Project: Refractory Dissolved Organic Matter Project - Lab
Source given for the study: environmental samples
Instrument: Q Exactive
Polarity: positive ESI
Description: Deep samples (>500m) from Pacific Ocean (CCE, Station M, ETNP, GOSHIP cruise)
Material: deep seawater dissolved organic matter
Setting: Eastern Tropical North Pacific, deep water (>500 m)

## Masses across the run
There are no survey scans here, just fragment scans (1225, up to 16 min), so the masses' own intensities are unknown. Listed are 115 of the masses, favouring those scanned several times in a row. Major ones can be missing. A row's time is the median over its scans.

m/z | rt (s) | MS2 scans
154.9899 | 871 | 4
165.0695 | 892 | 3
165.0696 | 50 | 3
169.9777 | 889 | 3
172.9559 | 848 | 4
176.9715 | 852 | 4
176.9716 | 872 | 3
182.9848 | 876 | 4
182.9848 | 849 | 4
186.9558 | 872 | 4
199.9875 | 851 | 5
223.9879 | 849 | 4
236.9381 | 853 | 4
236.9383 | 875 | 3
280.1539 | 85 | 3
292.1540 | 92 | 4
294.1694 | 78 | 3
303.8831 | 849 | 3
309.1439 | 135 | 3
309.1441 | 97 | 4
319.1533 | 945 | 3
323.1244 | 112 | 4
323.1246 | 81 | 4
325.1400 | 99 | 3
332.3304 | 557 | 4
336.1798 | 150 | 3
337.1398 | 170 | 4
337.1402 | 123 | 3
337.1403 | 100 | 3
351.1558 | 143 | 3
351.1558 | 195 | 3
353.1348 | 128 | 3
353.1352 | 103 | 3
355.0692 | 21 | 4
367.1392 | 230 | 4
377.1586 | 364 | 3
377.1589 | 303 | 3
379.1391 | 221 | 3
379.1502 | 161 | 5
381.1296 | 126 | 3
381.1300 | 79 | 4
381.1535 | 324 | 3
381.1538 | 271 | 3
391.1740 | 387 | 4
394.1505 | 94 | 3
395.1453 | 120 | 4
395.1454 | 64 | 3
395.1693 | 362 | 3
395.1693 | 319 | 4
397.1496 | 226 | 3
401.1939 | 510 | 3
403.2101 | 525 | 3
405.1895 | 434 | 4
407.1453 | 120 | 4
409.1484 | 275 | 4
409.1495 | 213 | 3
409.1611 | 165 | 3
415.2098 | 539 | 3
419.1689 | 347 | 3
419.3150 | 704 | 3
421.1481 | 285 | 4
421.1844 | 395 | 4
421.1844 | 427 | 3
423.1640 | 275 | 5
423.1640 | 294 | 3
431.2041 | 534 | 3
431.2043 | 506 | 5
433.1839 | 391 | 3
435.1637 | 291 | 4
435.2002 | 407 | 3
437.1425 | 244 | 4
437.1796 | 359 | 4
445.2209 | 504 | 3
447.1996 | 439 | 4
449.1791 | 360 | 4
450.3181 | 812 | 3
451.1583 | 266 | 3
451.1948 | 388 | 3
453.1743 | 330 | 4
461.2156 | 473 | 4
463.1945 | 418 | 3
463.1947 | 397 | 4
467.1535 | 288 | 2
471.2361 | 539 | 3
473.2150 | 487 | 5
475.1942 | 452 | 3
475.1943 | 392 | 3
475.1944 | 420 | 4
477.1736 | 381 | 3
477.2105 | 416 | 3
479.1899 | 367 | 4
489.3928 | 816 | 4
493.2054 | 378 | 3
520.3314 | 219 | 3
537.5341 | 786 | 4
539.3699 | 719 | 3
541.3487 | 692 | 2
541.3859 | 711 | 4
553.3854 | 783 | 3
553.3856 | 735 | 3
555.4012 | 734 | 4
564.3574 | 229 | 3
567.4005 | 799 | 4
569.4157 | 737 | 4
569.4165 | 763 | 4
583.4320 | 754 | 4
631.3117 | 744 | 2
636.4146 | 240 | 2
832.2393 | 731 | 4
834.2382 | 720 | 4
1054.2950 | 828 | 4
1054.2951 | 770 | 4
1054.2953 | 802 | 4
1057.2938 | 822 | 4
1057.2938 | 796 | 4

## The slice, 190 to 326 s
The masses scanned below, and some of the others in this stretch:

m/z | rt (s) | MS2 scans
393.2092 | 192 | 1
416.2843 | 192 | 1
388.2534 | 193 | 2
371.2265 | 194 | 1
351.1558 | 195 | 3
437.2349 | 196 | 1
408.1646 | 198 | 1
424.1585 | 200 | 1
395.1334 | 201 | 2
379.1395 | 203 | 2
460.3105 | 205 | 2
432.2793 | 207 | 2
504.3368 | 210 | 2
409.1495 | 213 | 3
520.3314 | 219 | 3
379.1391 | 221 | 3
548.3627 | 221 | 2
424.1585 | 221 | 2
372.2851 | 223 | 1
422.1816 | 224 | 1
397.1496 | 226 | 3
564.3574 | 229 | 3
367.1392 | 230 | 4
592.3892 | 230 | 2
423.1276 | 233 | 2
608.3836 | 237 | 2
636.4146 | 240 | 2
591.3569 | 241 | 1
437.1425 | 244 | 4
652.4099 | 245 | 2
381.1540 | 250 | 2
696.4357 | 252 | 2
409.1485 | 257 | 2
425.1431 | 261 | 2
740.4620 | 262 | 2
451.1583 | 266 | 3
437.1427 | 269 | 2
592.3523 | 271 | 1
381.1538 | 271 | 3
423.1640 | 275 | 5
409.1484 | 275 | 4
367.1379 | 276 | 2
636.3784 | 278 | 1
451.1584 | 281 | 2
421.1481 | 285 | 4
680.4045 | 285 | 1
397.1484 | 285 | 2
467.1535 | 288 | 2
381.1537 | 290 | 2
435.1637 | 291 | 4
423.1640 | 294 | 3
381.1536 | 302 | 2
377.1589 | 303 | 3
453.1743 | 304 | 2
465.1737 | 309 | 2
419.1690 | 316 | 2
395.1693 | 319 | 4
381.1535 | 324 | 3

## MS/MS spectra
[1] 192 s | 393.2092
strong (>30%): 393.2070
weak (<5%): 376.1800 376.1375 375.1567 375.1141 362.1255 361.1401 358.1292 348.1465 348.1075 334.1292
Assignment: Composition C16H34NaO9+; not identified further. Another ion of the same compound would help confirm this.

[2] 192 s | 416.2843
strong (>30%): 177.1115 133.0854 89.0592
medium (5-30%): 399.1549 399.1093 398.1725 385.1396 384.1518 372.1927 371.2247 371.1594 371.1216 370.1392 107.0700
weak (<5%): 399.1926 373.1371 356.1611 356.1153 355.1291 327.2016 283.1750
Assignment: Best ion formula, uncertain: C18H42NO9+. Estimated probability 0.70.
Fragment ions: m/z 371.2247 C16H35O9+ (loss of C2H7N); m/z 283.1750 C12H27O7+; m/z 177.1115 C8H17O4+; m/z 133.0854 C6H13O3+; m/z 107.0700 C4H11O3+; m/z 89.0592 C4H9O2+

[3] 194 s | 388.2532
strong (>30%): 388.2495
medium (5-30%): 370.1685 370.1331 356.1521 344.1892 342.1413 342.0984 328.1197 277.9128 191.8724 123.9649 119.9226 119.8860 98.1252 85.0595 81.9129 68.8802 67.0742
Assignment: Best ion formula, uncertain: C16H38NO9+. This scan alone may not settle the call.

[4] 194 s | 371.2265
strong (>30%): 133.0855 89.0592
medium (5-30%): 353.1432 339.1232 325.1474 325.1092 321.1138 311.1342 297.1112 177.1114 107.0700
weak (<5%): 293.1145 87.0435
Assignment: Composition C16H35O9+; not identified further. Another ion of the same compound would help confirm this. Estimated probability 0.90.
Fragment ions: m/z 177.1114 C8H17O4+; m/z 133.0855 C6H13O3+; m/z 107.0700 C4H11O3+; m/z 89.0592 C4H9O2+; m/z 87.0435 C4H7O2+

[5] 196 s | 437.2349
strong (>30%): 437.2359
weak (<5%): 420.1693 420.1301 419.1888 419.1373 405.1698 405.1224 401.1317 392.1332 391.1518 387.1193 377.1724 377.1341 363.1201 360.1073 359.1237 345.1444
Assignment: Best ion formula, uncertain: C18H38NaO10+. Another ion of the same compound would help confirm this.

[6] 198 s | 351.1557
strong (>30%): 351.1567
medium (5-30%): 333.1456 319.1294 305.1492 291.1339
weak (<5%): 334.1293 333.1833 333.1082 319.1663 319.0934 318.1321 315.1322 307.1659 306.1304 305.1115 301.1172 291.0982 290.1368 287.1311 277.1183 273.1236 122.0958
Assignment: Best ion formula, uncertain: C20H24NaO4+. This scan alone may not settle the call. Estimated probability 0.85.
Fragment ions: m/z 351.1567 precursor; m/z 333.1456 C20H22NaO3+ (loss of H2O); m/z 319.1294 C19H20NaO3+ (loss of CH4O); m/z 307.1659 C19H24NaO2+ (loss of CO2); m/z 305.1492 C19H22NaO2+ (loss of CH2O2); m/z 291.1339 C18H20NaO2+ (loss of C2H4O2); m/z 291.0982 C17H16NaO3+ (loss of C3H8O); m/z 277.1183 C17H18NaO2+ (loss of C3H6O2); m/z 273.1236 C18H18NaO+ (loss of C2H6O3)

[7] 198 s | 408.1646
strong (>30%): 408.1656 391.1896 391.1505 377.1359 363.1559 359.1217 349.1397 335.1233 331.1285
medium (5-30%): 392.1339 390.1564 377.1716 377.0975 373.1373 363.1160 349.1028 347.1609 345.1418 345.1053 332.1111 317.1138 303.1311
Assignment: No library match. No confident formula.

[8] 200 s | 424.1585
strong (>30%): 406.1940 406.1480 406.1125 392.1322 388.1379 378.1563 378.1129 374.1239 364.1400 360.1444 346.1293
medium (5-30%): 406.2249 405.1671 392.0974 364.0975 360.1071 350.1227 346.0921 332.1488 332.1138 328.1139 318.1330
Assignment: Best ion formula, uncertain: C20H26NO9+.

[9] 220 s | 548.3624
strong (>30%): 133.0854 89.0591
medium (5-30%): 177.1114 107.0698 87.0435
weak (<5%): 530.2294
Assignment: Likely formula C24H50O12 ([M+NH4]+, ion C24H54NO12+). Estimated probability 0.95. Class: Organooxygen compounds.
Chance of each structure for C24H50O12 [M+NH4]+: CCOCCOCCOCCOCCOCCOCCOCCOCCOCCOCCOCCO (in silico) (0.13); other (0.87)
Fragment ions: m/z 177.1114 C8H17O4+; m/z 133.0854 C6H13O3+; m/z 107.0698 C4H11O3+; m/z 89.0591 C4H9O2+; m/z 87.0435 C4H7O2+

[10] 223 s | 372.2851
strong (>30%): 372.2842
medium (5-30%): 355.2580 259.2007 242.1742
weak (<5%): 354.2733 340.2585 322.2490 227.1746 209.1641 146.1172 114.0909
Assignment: Likely formula C19H37N3O4 ([M+H]+, ion C19H38N3O4+). Estimated probability 0.99.
Chance of each structure for C19H37N3O4 [M+H]+: COC(=O)CCCCCNC(=O)CCCCCNC(=O)CCCCCN (in silico) (0.21); other (0.79)
Fragment ions: m/z 372.2842 precursor; m/z 355.2580 C19H35N2O4+ (loss of NH3); m/z 354.2733 C19H36N3O3+ (loss of H2O); m/z 340.2585 C18H34N3O3+ (loss of CH4O); m/z 259.2007 C13H27N2O3+; m/z 242.1742 C13H24NO3+; m/z 227.1746 C12H23N2O2+; m/z 209.1641 C12H21N2O+; m/z 146.1172 C7H16NO2+; m/z 114.0909 C6H12NO+

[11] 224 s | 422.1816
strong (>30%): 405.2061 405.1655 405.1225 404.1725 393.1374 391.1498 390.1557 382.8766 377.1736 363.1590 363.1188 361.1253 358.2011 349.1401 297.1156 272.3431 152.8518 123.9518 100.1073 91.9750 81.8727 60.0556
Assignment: Best ion formula, uncertain: C22H24N5O4+.

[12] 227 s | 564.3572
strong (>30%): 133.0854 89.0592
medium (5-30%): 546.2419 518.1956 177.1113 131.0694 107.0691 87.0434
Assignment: Tentative: dodecaethylene glycol (C24H50O13, [M+NH4]+), OCCOCCOCCOCCOCCOCCOCCOCCOCCOCCOCCOCCO, or a close isomer. Compound class: Organooxygen compounds.
Fragment ions: m/z 177.1113 C8H17O4+; m/z 133.0854 C6H13O3+; m/z 131.0694 C6H11O3+; m/z 89.0592 C4H9O2+; m/z 87.0434 C4H7O2+

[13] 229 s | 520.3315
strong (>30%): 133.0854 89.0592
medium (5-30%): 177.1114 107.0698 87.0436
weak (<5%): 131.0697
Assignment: [M+NH4]+, C22H46O12, OCCOCCOCCOCCOCCOCCOCCOCCOCCOCCOCCO, undecaethylene glycol [level 2].
Fragment ions: m/z 177.1114 C8H17O4+ (piece *CCOCCOCCOCCO); m/z 133.0854 C6H13O3+ (piece *CCOCCOCCO); m/z 131.0697 C6H11O3+; m/z 89.0592 C4H9O2+ (piece *CCOCCO); m/z 87.0436 C4H7O2+

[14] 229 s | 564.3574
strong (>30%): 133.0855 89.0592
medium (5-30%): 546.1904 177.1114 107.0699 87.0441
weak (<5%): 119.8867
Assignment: Best structure, with high confidence: dodecaethylene glycol, OCCOCCOCCOCCOCCOCCOCCOCCOCCOCCOCCOCCO (C24H50O13, [M+NH4]+). Estimated probability 0.96.
Chance of each structure for C24H50O13 [M+NH4]+: dodecaethylene glycol, OCCOCCOCCOCCOCCOCCOCCOCCOCCOCCOCCOCCO (0.96); other (0.04)
Fragment ions: m/z 177.1114 C8H17O4+ (piece *CCOCCOCCOCCO); m/z 133.0855 C6H13O3+ (piece *CCOCCOCCO); m/z 107.0699 C4H11O3+ (piece *OCCOCCO); m/z 89.0592 C4H9O2+ (piece *CCOCCO); m/z 87.0441 C4H7O2+

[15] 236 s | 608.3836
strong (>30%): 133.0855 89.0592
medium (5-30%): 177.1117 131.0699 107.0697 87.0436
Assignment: Formula C26H54O14, ion [M+NH4]+. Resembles HO-PEG13-OH (OCCOCCOCCOCCOCCOCCOCCOCCOCCOCCOCCOCCOCCO) but not peak for peak; possibly an isomer.
Fragment ions: m/z 177.1117 C8H17O4+; m/z 133.0855 C6H13O3+; m/z 89.0592 C4H9O2+; m/z 87.0436 C4H7O2+

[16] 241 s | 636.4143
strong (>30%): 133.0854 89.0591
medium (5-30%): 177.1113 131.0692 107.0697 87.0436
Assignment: Likely formula C28H58O14 ([M+NH4]+, ion C28H62NO14+). Estimated probability 0.93. Class: Organooxygen compounds.
Chance of each structure for C28H58O14 [M+NH4]+: CCOCCOCCOCCOCCOCCOCCOCCOCCOCCOCCOCCOCCOCCO (0.19); OCCOCCOCCOCCOCCOCCOCCCCOCCOCCOCCOCCOCCOCCO (in silico) (0.13); other (0.68)
Fragment ions: m/z 177.1113 C8H17O4+; m/z 133.0854 C6H13O3+; m/z 131.0692 C6H11O3+; m/z 107.0697 C4H11O3+; m/z 89.0591 C4H9O2+; m/z 87.0436 C4H7O2+

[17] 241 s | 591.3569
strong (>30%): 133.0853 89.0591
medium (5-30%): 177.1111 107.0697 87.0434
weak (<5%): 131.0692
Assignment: Elutes with scan 15, and together they fit one molecule, C26H54O14, as [M+NH4]+ there and [M+H]+ here. C26H54O14, [M+H]+: HO-PEG13-OH or an isomer (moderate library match). OCCOCCOCCOCCOCCOCCOCCOCCOCCOCCOCCOCCOCCO.
Fragment ions: m/z 177.1111 C8H17O4+; m/z 133.0853 C6H13O3+; m/z 131.0692 C6H11O3+; m/z 89.0591 C4H9O2+; m/z 87.0434 C4H7O2+

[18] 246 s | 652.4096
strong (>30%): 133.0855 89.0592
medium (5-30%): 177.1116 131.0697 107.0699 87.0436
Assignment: Formula C28H58O15, ion [M+NH4]+. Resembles HO-PEG14-OH (OCCOCCOCCOCCOCCOCCOCCOCCOCCOCCOCCOCCOCCOCCO) but not peak for peak; possibly an isomer.
Fragment ions: m/z 177.1116 C8H17O4+; m/z 133.0855 C6H13O3+; m/z 131.0697 C6H11O3+; m/z 89.0592 C4H9O2+; m/z 87.0436 C4H7O2+

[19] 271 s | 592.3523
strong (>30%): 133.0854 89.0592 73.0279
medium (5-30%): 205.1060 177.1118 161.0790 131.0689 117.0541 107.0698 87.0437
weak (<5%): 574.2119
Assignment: Likely formula C25H50O14 ([M+NH4]+, ion C25H54NO14+). Estimated probability 0.97. Class: Carboxylic acids and derivatives.
Chance of each structure for C25H50O14 [M+NH4]+: O=COCCOCCOCCOCCOCCOCCOCCOCCOCCOCCOCCOCCO (in silico) (0.19); COC(=O)COCCOCCOCCOCCOCCOCCOCCOCCOCCOCCOCCO (0.05); O=C(O)CCOCCOCCOCCOCCOCCOCCOCCOCCOCCOCCOCCO (0.04); other (0.72)
Fragment ions: m/z 205.1060 C9H17O5+; m/z 177.1118 C8H17O4+; m/z 133.0854 C6H13O3+; m/z 131.0689 C6H11O3+; m/z 117.0541 C5H9O3+; m/z 107.0698 C4H11O3+; m/z 89.0592 C4H9O2+; m/z 87.0437 C4H7O2+; m/z 73.0279 C3H5O2+

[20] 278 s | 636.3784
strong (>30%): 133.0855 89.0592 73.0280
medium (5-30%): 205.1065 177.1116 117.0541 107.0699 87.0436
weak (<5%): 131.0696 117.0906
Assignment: Likely formula C27H54O15 ([M+NH4]+, ion C27H58NO15+). Estimated probability 0.98.
Chance of each structure for C27H54O15 [M+NH4]+: O=C(O)CCOCCOCCOCCOCCOCCOCCOCCOCCOCCOCCOCCOCCO (0.16); O=COCCOCCOCCOCCOCCOCCOCCOCCOCCOCCOCCOCCOCCO (in silico) (0.11); COC(=O)COCCOCCOCCOCCOCCOCCOCCOCCOCCOCCOCCOCCO (0.07); other (0.66)
Fragment ions: m/z 205.1065 C9H17O5+; m/z 177.1116 C8H17O4+; m/z 133.0855 C6H13O3+; m/z 131.0696 C6H11O3+; m/z 117.0906 C6H13O2+; m/z 117.0541 C5H9O3+; m/z 107.0699 C4H11O3+; m/z 89.0592 C4H9O2+; m/z 87.0436 C4H7O2+; m/z 73.0280 C3H5O2+

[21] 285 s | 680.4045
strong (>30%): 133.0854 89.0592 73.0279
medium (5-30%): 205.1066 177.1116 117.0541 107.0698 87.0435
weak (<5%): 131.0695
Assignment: Likely formula C29H58O16 ([M+NH4]+, ion C29H62NO16+). Estimated probability 0.91.
Chance of each structure for C29H58O16 [M+NH4]+: O=COCCOCCOCCOCCOCCOCCOCCOCCOCCOCCOCCOCCOCCOCCO (in silico) (0.18); O=C(O)CCOCCOCCOCCOCCOCCOCCOCCOCCOCCOCCOCCOCCOCCO (0.07); COC(=O)COCCOCCOCCOCCOCCOCCOCCOCCOCCOCCOCCOCCOCCO (0.04); other (0.71)
Fragment ions: m/z 205.1066 C9H17O5+; m/z 177.1116 C8H17O4+; m/z 133.0854 C6H13O3+; m/z 131.0695 C6H11O3+; m/z 117.0541 C5H9O3+; m/z 107.0698 C4H11O3+; m/z 89.0592 C4H9O2+; m/z 87.0435 C4H7O2+; m/z 73.0279 C3H5O2+

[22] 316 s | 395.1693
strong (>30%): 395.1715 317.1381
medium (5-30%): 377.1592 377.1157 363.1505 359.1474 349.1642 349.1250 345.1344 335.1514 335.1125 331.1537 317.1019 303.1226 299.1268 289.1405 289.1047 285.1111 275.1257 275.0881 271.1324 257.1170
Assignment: Likely formula C20H26O8 ([M+H]+, ion C20H27O8+). Estimated probability 0.96.
Fragment ions: m/z 395.1715 precursor; m/z 377.1592 C20H25O7+ (loss of H2O); m/z 359.1474 C20H23O6+ (loss of 2 H2O); m/z 349.1642 C19H25O6+ (loss of CH2O2); m/z 335.1125 C17H19O7+ (loss of C3H8O); m/z 331.1537 C19H23O5+ (loss of CH2O2 + H2O); m/z 317.1381 C18H21O5+ (loss of C2H6O3); m/z 317.1019 C17H17O6+; m/z 303.1226 C17H19O5+ (loss of C3H8O3); m/z 299.1268 C18H19O4+; m/z 289.1047 C16H17O5+; m/z 285.1111 C17H17O4+; m/z 275.1257 C16H19O4+; m/z 271.1324 C17H19O3+; m/z 257.1170 C16H17O3+

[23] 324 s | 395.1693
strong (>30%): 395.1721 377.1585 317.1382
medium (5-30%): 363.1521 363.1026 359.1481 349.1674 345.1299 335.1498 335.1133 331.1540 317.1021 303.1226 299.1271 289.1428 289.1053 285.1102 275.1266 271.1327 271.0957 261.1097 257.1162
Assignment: Likely formula C20H26O8 ([M+H]+, ion C20H27O8+). Estimated probability 0.97.
Fragment ions: m/z 395.1721 precursor; m/z 377.1585 C20H25O7+ (loss of H2O); m/z 359.1481 C20H23O6+ (loss of 2 H2O); m/z 317.1382 C18H21O5+ (loss of C2H6O3); m/z 303.1226 C17H19O5+ (loss of C3H8O3); m/z 299.1271 C18H19O4+; m/z 289.1428 C17H21O4+; m/z 289.1053 C16H17O5+; m/z 285.1102 C17H17O4+; m/z 275.1266 C16H19O4+; m/z 271.1327 C17H19O3+; m/z 257.1162 C16H17O3+

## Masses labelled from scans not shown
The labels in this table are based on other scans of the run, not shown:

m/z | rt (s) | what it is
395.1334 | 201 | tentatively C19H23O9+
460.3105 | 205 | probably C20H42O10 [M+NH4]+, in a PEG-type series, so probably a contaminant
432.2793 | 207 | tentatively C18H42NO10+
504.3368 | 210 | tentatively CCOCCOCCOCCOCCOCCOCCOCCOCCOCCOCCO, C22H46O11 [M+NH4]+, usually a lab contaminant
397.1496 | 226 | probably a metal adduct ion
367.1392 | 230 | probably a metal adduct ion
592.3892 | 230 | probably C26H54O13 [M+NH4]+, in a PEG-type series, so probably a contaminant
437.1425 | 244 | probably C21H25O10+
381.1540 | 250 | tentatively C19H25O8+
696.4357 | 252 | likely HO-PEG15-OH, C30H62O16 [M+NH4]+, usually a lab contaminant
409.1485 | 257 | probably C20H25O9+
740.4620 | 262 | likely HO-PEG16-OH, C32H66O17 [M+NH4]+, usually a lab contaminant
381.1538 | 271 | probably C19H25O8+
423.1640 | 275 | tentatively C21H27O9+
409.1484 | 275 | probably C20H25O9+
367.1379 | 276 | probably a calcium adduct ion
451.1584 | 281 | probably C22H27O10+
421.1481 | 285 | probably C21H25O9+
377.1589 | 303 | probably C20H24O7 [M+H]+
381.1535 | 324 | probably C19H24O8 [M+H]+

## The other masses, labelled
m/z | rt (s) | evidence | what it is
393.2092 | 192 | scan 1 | probably C16H34NaO9+
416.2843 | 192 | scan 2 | tentatively C18H42NO9+, in a PEG-type series, so probably a contaminant
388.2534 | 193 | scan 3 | tentatively C16H38NO9+
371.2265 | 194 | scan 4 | probably C16H35O9+
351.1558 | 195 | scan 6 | tentatively C20H24NaO4+
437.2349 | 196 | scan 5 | tentatively C18H38NaO10+
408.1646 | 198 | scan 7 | not assigned
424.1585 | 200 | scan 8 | tentatively C20H26NO9+
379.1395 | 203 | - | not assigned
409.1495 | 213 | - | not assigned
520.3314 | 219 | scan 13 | putatively undecaethylene glycol, C22H46O12 [M+NH4]+, usually a lab contaminant
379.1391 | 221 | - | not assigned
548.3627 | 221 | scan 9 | probably C24H50O12 [M+NH4]+, in a PEG-type series, so probably a contaminant
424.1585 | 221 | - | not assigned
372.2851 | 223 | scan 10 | probably C19H37N3O4 [M+H]+
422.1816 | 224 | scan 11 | tentatively C22H24N5O4+
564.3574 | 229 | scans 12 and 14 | dodecaethylene glycol, C24H50O13 [M+NH4]+, usually a lab contaminant
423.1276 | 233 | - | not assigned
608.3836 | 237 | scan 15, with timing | probably [M+NH4]+ of the molecule that gives 591.3569 (tentatively HO-PEG13-OH or an isomer), usually a lab contaminant
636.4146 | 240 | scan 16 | probably C28H58O14 [M+NH4]+, in a PEG-type series, so probably a contaminant
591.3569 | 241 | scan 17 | tentatively HO-PEG13-OH or an isomer, C26H54O14 [M+H]+, usually a lab contaminant
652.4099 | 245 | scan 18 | tentatively HO-PEG14-OH or an isomer, C28H58O15 [M+NH4]+, usually a lab contaminant
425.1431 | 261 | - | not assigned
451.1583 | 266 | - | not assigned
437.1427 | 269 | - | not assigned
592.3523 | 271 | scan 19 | probably C25H50O14 [M+NH4]+
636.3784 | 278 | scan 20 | probably C27H54O15 [M+NH4]+
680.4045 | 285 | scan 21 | probably C29H58O16 [M+NH4]+
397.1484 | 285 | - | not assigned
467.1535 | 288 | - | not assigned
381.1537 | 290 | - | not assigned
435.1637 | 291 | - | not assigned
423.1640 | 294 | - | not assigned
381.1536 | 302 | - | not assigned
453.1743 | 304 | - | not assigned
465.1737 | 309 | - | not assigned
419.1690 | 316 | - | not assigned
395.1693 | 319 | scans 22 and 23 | probably C20H26O8 [M+H]+

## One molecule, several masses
- At 241 s, 2 masses probably come from one molecule, tentatively HO-PEG13-OH or an isomer (C26H54O14), usually a lab contaminant: 591.3569 [M+H]+ and 608.3836 [M+NH4]+.